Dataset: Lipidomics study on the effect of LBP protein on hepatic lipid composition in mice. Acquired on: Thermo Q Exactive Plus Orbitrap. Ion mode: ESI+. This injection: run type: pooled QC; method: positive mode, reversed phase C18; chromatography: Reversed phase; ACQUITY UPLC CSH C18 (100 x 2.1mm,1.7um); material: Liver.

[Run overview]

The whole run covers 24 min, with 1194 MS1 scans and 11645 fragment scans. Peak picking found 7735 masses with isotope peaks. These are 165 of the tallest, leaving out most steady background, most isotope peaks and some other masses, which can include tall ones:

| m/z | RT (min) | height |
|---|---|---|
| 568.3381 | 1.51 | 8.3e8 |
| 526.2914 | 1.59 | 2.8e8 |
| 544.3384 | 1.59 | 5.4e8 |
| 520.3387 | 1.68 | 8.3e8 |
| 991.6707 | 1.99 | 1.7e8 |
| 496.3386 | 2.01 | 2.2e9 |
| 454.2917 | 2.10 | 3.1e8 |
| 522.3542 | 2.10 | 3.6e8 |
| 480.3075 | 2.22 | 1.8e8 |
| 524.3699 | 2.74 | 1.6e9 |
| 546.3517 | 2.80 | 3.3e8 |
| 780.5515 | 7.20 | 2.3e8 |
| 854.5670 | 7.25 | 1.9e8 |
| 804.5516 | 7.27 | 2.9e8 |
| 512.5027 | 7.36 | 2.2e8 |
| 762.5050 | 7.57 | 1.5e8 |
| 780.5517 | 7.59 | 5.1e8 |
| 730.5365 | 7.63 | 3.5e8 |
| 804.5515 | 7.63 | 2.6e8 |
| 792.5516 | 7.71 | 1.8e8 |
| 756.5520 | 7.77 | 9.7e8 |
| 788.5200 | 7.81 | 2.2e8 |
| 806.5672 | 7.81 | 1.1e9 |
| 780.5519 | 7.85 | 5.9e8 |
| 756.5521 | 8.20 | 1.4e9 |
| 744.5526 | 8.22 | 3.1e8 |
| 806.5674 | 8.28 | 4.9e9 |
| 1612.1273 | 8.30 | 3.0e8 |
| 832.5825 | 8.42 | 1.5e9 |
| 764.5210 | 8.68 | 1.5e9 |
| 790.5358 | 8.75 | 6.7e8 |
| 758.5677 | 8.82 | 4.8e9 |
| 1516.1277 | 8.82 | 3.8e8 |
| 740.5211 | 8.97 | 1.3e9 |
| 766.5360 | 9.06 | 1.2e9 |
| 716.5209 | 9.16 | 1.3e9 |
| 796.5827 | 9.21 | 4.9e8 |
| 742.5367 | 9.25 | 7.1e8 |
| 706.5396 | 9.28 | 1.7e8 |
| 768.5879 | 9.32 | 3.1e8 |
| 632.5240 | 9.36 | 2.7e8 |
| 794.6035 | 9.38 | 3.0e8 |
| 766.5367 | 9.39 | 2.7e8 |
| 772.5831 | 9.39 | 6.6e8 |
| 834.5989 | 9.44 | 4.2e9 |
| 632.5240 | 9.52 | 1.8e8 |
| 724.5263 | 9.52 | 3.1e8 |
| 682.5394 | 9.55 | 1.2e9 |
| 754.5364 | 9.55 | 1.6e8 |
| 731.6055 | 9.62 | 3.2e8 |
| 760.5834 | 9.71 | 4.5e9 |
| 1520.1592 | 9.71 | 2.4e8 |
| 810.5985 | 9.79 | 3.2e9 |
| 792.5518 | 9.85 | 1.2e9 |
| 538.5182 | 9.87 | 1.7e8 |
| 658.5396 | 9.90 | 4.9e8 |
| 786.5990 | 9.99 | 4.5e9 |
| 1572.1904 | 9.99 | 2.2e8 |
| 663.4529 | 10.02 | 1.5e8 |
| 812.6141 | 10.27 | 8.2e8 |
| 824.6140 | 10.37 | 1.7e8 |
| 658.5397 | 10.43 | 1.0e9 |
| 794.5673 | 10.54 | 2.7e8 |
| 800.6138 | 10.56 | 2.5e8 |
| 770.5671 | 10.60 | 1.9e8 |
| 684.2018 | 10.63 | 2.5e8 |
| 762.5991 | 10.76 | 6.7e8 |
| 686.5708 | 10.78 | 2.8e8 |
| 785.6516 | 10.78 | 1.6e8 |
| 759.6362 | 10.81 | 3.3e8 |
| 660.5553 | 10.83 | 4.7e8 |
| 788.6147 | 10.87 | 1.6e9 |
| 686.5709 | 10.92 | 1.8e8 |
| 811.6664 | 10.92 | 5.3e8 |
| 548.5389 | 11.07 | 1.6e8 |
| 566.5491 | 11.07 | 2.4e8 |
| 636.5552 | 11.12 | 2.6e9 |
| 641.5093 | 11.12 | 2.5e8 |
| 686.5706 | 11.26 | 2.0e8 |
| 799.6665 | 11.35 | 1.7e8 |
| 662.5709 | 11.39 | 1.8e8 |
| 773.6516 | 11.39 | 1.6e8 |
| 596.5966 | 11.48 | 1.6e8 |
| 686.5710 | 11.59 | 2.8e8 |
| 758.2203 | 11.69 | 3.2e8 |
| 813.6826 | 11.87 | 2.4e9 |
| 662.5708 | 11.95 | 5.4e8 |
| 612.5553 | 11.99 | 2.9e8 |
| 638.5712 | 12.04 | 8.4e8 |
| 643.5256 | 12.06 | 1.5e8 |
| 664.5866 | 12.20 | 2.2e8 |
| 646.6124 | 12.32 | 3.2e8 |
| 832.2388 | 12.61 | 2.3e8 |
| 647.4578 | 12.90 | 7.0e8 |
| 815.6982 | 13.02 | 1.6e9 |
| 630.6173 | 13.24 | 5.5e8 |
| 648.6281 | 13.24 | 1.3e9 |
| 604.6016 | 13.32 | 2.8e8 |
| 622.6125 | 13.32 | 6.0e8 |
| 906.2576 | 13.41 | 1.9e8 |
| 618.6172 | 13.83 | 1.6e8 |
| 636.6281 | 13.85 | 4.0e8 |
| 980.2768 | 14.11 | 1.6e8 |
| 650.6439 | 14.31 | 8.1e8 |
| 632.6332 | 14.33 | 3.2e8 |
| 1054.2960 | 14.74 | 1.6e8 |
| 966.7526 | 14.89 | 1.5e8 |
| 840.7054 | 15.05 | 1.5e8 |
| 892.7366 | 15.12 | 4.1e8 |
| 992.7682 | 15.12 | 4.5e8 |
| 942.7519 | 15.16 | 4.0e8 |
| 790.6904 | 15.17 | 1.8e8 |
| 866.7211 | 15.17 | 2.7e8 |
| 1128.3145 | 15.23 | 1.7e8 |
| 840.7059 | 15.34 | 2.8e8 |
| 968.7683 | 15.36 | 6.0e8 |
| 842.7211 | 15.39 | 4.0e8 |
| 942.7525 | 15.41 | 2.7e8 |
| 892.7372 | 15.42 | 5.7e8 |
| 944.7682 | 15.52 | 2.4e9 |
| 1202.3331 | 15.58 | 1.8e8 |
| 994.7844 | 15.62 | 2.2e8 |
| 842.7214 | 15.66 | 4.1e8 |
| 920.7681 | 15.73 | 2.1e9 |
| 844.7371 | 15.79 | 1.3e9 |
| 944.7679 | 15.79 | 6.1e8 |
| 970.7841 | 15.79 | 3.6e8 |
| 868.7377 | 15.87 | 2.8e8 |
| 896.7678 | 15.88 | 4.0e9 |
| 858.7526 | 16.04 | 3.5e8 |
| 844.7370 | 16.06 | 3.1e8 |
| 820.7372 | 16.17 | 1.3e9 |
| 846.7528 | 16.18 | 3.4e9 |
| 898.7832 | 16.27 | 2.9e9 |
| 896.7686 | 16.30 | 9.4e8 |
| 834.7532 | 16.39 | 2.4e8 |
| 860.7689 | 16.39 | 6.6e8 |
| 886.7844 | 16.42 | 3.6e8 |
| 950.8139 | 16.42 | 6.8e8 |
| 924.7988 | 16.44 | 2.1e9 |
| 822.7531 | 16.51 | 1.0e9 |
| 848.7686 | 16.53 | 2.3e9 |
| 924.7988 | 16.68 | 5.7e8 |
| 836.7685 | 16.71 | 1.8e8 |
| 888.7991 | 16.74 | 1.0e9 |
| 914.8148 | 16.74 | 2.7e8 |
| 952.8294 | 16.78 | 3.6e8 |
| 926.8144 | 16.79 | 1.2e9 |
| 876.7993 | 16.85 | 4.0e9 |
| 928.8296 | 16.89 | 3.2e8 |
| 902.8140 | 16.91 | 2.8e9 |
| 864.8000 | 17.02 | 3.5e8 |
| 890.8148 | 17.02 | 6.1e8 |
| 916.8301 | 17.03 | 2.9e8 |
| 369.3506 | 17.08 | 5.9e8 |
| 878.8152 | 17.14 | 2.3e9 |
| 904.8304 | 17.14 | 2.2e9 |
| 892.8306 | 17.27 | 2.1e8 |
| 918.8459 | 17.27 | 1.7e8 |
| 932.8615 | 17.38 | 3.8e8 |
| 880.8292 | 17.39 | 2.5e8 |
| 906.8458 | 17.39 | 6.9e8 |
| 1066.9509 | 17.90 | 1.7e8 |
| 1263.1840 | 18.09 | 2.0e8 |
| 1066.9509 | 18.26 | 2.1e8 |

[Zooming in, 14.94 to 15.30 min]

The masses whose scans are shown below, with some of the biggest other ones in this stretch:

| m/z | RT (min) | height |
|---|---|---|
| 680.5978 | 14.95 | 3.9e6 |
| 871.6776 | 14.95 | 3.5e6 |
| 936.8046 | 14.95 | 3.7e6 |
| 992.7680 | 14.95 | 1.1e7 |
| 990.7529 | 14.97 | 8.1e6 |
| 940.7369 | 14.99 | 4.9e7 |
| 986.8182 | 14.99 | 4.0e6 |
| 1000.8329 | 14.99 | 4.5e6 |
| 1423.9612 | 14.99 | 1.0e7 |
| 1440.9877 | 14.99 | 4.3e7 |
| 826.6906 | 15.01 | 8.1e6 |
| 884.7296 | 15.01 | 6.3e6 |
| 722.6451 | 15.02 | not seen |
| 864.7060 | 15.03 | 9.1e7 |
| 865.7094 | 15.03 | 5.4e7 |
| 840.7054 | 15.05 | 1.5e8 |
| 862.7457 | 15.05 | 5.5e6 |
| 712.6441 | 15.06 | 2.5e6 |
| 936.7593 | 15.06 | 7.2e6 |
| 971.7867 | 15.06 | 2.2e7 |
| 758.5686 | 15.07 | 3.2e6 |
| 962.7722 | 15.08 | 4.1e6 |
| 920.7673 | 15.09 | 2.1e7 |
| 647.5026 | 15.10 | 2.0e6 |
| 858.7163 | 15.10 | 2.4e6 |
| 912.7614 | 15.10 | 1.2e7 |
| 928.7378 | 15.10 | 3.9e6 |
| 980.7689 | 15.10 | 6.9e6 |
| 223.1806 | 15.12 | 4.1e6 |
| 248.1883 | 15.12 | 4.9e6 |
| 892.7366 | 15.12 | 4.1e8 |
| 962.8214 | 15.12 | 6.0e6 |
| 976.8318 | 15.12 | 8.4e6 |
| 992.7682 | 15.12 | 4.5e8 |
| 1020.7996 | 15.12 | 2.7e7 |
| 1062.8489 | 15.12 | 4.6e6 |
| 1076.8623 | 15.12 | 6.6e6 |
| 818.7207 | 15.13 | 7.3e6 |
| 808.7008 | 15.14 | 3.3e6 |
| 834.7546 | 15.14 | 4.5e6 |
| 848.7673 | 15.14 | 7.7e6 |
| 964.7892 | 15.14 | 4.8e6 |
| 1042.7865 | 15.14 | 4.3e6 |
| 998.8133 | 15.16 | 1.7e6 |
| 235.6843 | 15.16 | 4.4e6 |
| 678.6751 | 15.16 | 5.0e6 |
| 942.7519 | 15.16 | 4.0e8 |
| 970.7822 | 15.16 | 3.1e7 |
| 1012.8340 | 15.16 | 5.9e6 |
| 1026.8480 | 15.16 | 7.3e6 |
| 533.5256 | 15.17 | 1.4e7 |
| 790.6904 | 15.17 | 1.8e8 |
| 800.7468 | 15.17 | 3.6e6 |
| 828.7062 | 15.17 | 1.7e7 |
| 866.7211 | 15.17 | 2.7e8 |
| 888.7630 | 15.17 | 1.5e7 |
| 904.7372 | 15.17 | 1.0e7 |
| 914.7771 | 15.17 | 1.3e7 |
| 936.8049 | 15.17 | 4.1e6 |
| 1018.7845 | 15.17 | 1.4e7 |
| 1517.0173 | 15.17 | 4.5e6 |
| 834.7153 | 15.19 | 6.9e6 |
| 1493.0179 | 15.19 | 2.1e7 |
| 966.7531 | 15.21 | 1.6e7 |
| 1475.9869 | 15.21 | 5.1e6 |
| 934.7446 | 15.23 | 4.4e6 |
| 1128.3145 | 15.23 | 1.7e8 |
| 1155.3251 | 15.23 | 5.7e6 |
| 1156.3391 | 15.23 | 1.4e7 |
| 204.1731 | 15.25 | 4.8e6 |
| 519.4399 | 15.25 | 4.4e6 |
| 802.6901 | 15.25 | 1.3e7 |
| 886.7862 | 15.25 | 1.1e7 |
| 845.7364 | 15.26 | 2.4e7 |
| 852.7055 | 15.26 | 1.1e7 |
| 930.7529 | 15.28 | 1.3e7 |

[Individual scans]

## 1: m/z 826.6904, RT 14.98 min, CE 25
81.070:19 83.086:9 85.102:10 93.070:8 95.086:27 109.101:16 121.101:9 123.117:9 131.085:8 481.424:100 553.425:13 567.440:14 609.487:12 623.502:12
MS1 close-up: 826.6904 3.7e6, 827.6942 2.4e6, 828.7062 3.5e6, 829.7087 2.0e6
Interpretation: Assigned ions: 481.424 C30H57O4+, 109.101 C8H13+, 95.086 C7H11+, 81.070 C6H9+. triacylglycerol; TG 49:6; C52H88O6; [M+NH4]+. Sum composition; the individual chains are not resolved.

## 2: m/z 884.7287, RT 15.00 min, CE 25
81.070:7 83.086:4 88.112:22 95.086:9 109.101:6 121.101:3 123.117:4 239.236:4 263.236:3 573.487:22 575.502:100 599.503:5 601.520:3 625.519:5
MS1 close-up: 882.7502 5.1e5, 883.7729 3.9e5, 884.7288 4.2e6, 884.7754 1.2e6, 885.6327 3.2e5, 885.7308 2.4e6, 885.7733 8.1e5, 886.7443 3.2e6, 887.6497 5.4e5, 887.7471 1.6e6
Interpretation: Best ion formula, uncertain: C53H99NNaO7+. Another ion of the same compound would help confirm this.

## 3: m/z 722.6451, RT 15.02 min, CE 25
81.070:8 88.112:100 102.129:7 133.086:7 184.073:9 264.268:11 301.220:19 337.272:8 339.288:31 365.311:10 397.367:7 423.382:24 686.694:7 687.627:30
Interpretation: By mass alone: 133.086 C6H13O3+, 102.129 C6H16N+, 88.112 C5H14N+, 81.070 C6H9+.

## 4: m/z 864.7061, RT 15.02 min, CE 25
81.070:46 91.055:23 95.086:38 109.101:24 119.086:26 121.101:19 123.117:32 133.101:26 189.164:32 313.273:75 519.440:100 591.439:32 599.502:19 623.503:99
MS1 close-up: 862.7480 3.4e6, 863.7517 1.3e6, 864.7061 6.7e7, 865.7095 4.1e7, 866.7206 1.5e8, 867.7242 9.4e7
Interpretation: Assigned ions: 623.503 C41H67O4+, 519.440 C33H59O4+, 313.273 C19H37O3+. Lipid: TG 52:8 (C55H90O6, [M+NH4]+). Sum composition; the individual chains are not resolved.

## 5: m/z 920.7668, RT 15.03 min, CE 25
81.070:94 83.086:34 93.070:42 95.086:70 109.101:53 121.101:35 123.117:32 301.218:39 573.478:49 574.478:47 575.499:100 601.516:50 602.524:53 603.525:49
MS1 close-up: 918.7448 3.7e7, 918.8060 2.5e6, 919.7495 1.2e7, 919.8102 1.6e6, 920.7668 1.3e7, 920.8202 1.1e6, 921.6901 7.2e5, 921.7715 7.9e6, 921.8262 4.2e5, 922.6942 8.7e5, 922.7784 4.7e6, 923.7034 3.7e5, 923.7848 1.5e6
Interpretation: Assigned ions: 95.086 C7H11+, 81.070 C6H9+. Best ion formula, uncertain: C59H102NO6+. Likely class: Glycerolipids.

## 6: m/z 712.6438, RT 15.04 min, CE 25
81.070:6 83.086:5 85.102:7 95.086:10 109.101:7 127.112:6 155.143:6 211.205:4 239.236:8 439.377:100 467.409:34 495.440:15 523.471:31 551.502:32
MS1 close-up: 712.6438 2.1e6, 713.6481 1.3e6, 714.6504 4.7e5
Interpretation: Assigned ions: 551.502 C35H67O4+, 523.471 C33H63O4+, 495.440 C31H59O4+, 467.409 C29H55O4+, 439.377 C27H51O4+, 95.086 C7H11+. [M+NH4]+ of TG 40:0, C43H82O6 (rule-based lipid annotation).

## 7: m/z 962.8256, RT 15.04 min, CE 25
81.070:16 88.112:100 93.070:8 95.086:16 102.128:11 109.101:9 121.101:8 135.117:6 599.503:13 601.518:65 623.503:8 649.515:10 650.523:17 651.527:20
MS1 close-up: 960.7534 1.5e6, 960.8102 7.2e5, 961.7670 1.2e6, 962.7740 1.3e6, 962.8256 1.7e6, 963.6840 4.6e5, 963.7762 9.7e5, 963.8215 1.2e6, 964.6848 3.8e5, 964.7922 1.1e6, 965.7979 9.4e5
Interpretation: By mass alone: 109.101 C8H13+, 102.128 C6H16N+, 95.086 C7H11+, 88.112 C5H14N+, 81.070 C6H9+.

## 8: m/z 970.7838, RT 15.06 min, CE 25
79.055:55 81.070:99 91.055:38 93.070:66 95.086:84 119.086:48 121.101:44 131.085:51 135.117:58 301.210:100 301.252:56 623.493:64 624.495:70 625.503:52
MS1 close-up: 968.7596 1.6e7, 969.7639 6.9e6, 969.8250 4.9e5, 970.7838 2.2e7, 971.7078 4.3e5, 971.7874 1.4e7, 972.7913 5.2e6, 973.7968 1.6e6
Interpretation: Assigned ions: 135.117 C10H15+, 95.086 C7H11+, 93.070 C7H9+, 81.070 C6H9+. Ion formula C63H104NO6+; adduct and structure open. Likely class: Glycerolipids.

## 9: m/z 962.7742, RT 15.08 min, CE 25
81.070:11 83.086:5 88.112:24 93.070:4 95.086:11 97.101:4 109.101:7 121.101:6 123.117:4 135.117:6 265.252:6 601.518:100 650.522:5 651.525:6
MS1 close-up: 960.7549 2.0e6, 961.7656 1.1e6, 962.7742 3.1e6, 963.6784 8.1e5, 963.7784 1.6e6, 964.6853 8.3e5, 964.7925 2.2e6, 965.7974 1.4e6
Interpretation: Best ion formula, uncertain: C61H104NO7+. Another ion of the same compound would help confirm this.

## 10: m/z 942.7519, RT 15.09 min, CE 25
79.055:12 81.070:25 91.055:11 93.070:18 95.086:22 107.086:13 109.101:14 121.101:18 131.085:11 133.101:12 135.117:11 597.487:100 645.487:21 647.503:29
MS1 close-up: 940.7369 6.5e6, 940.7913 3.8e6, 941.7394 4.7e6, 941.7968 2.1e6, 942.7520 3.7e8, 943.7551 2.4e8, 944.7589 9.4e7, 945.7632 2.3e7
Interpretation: Assigned ions: 647.503 C43H67O4+, 645.487 C43H65O4+, 597.487 C39H65O4+, 95.086 C7H11+, 93.070 C7H9+, 81.070 C6H9+. [M+NH4]+ of TG 58:11, C61H96O6 (rule-based lipid annotation).

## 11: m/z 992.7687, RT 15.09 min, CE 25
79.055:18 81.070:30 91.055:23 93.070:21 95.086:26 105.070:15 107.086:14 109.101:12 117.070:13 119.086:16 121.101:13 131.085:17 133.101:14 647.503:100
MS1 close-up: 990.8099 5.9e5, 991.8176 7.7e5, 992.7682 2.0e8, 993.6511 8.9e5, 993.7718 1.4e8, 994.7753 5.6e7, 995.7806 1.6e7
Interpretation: Ion formula C63H103NNaO6+; adduct and structure open. Another ion of the same compound would help confirm this.

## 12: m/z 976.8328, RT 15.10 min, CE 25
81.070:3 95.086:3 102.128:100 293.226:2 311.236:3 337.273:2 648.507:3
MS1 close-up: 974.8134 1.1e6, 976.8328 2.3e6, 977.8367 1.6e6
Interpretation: Ion formula C63H110NO6+; adduct and structure open. Likely class: Glycerolipids.

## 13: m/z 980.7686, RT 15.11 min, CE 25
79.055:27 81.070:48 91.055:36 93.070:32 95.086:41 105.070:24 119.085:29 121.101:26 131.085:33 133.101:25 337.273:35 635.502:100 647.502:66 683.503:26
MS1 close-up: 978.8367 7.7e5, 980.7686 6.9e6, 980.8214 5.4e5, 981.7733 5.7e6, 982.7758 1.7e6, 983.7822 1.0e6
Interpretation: Fragment formulas: 647.502 C43H67O4+, 635.502 C42H67O4+, 95.086 C7H11+, 81.070 C6H9+. Level 3: TG 61:13 | C64H98O6 | [M+NH4]+.

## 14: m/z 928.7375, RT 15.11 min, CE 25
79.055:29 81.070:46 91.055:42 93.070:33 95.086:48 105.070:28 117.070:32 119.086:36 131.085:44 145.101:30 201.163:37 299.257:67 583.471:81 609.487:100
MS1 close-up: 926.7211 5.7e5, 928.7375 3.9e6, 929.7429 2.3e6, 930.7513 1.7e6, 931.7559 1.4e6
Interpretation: Fragments: 609.487 C40H65O4+, 583.471 C38H63O4+, 299.257 C18H35O3+. Ion formula C60H98NO6+; adduct and structure open.

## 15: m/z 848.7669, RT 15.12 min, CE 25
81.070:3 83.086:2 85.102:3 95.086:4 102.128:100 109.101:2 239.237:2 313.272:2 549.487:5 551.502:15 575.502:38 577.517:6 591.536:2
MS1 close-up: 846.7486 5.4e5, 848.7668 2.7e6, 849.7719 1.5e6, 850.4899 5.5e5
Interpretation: Fragment formulas: 575.502 C37H67O4+, 551.502 C35H67O4+, 549.487 C35H65O4+. Ion formula C53H102NO6+; adduct and structure open. Likely class: Glycerolipids.

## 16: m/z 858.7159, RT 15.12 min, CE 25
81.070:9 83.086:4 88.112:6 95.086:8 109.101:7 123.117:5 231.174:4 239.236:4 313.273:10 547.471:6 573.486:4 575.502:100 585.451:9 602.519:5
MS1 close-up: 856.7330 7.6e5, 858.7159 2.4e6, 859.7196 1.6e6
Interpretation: Assigned product ions: 585.451 C37H61O5+, 575.502 C37H67O4+. Best ion formula, uncertain: C53H96NO7+.

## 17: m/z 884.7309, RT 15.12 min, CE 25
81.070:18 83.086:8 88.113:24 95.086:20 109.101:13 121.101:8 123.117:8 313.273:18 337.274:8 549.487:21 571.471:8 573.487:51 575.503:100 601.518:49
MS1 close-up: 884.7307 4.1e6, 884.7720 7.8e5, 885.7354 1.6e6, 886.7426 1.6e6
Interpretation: Ion formula C53H99NNaO7+; adduct and structure open. Another ion of the same compound would help confirm this.

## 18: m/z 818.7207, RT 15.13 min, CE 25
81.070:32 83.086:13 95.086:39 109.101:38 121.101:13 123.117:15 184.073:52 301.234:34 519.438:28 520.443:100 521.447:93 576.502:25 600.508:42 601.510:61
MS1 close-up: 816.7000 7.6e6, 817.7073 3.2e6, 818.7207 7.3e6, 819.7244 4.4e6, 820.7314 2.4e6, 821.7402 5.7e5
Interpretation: By mass alone: 123.117 C9H15+, 109.101 C8H13+, 95.086 C7H11+, 83.086 C6H11+, 81.070 C6H9+.

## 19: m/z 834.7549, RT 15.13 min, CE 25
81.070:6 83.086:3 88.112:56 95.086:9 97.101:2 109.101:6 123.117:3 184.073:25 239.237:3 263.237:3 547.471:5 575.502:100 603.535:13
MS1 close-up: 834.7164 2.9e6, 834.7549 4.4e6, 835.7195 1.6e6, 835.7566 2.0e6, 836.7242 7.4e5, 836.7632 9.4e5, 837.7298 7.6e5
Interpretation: Peaks explained: 603.535 C39H71O4+, 575.502 C37H67O4+, 95.086 C7H11+, 81.070 C6H9+. Ion formula C52H100NO6+; adduct and structure open. Likely class: Glycerolipids.

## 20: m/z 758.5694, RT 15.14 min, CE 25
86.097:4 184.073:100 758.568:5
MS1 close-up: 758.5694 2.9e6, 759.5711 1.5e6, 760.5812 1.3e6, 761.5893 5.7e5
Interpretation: [M+H]+ of PC 34:2, C42H80NO8P.

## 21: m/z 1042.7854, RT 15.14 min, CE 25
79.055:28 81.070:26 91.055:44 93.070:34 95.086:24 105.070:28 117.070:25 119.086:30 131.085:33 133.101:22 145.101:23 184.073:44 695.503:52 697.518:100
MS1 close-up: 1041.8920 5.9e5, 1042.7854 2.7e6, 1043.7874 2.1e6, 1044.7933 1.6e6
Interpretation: By mass alone: 131.085 C10H11+, 119.086 C9H11+, 105.070 C8H9+, 93.070 C7H9+, 91.055 C7H7+. Possible markers: 91.055 (benzyl or tropylium).

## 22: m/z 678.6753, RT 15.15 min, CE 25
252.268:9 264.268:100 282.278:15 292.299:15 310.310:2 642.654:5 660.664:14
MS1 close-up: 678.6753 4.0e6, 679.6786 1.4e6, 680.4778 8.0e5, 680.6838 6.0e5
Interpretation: [M+H]+ of Cer 18:1;O2/26:0, C44H87NO3 (rule-based lipid annotation).

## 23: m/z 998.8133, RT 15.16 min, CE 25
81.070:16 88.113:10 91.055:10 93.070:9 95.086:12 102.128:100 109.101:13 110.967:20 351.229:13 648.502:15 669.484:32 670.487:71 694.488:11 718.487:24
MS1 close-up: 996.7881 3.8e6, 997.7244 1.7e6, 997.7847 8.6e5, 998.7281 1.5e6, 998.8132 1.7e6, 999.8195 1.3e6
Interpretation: Ion formula C63H109NNaO6+; adduct and structure open. Another ion of the same compound would help confirm this.

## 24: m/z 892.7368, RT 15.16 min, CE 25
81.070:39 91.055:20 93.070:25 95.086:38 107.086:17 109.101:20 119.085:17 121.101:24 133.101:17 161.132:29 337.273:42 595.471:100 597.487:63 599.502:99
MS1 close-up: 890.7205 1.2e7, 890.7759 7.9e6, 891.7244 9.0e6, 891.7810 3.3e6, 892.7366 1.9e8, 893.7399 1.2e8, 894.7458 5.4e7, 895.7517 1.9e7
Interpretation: [M+NH4]+ of TG 54:8, C57H94O6 (rule-based lipid annotation).

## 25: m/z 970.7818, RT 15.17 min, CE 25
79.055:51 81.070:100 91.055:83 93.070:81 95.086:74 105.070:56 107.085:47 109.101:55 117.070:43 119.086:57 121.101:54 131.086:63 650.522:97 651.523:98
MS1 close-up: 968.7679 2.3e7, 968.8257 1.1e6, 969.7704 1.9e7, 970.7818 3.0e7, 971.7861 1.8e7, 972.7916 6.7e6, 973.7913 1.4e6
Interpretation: Ion formula C63H104NO6+; adduct and structure open. Likely class: Glycerolipids.

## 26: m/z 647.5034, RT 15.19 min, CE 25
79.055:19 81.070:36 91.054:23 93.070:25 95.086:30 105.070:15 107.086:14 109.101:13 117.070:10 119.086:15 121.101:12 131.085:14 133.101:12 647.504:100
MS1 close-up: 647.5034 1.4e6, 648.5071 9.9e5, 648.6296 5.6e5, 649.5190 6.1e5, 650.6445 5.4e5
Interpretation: Fragment formulas: 95.086 C7H11+, 93.070 C7H9+, 91.054 C7H7+, 81.070 C6H9+. Ion C43H67O4+, likely [M+H-H2O]+ of C43H68O5; structure open.

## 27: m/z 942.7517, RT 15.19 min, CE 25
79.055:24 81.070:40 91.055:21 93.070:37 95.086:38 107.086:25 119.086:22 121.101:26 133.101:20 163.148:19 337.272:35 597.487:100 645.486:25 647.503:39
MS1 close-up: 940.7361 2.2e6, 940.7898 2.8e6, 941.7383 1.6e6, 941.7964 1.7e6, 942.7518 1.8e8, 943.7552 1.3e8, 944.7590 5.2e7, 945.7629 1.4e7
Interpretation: Assigned product ions: 647.503 C43H67O4+, 597.487 C39H65O4+, 81.070 C6H9+. triacylglycerol; TG 58:11; C61H96O6; [M+NH4]+.

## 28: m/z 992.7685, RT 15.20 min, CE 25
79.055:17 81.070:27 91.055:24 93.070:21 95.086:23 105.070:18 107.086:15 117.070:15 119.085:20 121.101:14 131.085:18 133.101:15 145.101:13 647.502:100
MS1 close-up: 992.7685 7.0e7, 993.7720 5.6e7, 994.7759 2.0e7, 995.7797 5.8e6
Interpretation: Peaks explained: 647.502 C43H67O4+, 91.055 C7H7+, 81.070 C6H9+. Lipid: TG 62:14 (C65H98O6, [M+NH4]+).

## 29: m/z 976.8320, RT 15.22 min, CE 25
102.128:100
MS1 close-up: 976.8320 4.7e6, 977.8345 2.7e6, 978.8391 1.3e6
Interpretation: Best ion formula, uncertain: C63H110NO6+.

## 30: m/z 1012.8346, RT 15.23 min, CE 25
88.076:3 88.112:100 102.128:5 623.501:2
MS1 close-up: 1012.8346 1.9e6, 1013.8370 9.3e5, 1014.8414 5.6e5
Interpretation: By mass alone: 102.128 C6H16N+, 88.112 C5H14N+.

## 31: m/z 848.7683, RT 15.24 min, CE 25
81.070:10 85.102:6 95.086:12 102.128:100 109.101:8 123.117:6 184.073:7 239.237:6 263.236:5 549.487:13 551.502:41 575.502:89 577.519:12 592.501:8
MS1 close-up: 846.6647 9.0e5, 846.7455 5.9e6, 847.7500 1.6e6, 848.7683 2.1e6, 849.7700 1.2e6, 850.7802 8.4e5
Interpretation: Assigned product ions: 577.519 C37H69O4+, 575.502 C37H67O4+, 549.487 C35H65O4+, 109.101 C8H13+, 95.086 C7H11+, 81.070 C6H9+. Ion formula C53H102NO6+; adduct and structure open. Likely class: Glycerolipids.

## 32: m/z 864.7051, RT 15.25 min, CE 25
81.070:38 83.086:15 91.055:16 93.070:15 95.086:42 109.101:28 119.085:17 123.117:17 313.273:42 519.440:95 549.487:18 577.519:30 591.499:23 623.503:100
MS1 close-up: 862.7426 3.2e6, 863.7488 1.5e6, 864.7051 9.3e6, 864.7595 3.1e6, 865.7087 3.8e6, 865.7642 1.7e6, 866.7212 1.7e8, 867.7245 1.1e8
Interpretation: Fragments: 623.503 C41H67O4+, 577.519 C37H69O4+, 519.440 C33H59O4+, 313.273 C19H37O3+, 95.086 C7H11+, 81.070 C6H9+. Ion C55H94NO6+, likely [M+NH4]+ of C55H90O6; structure open. Likely class: Glycerolipids.

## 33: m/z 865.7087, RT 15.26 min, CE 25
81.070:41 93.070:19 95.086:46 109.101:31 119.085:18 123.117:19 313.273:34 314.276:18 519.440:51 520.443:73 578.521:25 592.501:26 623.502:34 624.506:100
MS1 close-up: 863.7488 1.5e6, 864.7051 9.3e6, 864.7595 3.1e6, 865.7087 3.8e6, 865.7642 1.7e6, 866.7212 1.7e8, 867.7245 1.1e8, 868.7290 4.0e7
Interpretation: Ion formula C55H94NO6+; adduct and structure open. The selected precursor is its M+1 isotope peak.

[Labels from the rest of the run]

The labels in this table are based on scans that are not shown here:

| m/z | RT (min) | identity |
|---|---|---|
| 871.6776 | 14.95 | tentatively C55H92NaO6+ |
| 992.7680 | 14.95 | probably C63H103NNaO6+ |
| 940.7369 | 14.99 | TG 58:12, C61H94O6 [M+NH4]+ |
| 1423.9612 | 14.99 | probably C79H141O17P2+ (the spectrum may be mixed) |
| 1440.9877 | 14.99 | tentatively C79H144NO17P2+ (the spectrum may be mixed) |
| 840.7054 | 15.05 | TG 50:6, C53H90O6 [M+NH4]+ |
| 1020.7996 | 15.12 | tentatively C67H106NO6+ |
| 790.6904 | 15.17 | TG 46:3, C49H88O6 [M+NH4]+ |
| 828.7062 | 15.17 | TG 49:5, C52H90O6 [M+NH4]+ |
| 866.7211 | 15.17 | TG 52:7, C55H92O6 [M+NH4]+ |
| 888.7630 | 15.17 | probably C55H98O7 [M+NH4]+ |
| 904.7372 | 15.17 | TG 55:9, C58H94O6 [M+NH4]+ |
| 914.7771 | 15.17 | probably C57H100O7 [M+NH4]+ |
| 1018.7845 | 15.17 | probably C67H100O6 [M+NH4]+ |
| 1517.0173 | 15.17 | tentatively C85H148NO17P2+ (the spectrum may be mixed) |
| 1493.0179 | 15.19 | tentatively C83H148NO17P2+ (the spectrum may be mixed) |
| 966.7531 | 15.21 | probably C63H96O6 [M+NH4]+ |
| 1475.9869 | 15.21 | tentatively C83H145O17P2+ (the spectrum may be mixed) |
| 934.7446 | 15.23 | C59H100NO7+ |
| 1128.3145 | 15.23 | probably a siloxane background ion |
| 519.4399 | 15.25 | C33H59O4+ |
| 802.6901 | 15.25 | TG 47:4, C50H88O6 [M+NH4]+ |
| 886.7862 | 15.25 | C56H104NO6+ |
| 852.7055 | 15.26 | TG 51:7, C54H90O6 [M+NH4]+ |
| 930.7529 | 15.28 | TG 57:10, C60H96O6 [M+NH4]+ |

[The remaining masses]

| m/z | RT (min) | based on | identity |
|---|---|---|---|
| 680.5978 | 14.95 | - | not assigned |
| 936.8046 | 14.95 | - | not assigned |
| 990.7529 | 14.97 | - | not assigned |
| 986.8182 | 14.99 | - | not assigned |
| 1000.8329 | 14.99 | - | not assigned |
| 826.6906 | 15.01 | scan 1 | TG 49:6, C52H88O6 [M+NH4]+ |
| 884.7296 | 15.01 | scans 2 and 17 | tentatively C53H99NNaO7+ |
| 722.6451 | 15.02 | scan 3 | not assigned |
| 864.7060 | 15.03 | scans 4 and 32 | TG 52:8, C55H90O6 [M+NH4]+ |
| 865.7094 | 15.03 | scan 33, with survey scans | probably an isotope peak of 864.7060 |
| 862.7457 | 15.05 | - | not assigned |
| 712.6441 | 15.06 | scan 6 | TG 40:0, C43H82O6 [M+NH4]+ |
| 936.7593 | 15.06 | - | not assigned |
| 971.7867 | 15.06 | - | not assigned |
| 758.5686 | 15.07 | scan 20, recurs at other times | PC 34:2, C42H80NO8P [M+H]+ (perhaps background, or a peak's tail) |
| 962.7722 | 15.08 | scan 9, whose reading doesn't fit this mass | not assigned |
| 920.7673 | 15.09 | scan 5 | tentatively C59H102NO6+ |
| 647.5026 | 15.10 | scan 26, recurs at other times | probably C43H68O5 [M+H-H2O]+ (perhaps background, or a peak's tail) |
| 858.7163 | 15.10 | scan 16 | tentatively C53H96NO7+ |
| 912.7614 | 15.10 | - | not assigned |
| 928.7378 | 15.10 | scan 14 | C60H98NO6+ |
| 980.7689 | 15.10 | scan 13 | TG 61:13, C64H98O6 [M+NH4]+ |
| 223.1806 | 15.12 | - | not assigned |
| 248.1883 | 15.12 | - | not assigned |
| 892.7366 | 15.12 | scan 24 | TG 54:8, C57H94O6 [M+NH4]+ |
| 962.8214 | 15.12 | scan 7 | not assigned |
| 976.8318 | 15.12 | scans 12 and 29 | C63H110NO6+ |
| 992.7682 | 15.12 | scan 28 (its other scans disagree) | TG 62:14, C65H98O6 [M+NH4]+ |
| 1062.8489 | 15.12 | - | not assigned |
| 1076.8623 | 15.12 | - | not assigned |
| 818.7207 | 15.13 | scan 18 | not assigned |
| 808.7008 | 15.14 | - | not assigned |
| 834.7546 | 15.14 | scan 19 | C52H100NO6+ |
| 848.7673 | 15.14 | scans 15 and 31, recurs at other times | C53H102NO6+ (perhaps background, or a peak's tail) |
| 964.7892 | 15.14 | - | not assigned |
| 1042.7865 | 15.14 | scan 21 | not assigned |
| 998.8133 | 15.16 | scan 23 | probably C63H109NNaO6+ |
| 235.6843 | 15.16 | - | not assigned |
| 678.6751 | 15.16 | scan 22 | Cer 18:1;O2/26:0, C44H87NO3 [M+H]+ |
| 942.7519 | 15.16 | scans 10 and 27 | TG 58:11, C61H96O6 [M+NH4]+ |
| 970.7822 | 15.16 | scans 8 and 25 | C63H104NO6+ |
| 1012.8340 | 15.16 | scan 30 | not assigned |
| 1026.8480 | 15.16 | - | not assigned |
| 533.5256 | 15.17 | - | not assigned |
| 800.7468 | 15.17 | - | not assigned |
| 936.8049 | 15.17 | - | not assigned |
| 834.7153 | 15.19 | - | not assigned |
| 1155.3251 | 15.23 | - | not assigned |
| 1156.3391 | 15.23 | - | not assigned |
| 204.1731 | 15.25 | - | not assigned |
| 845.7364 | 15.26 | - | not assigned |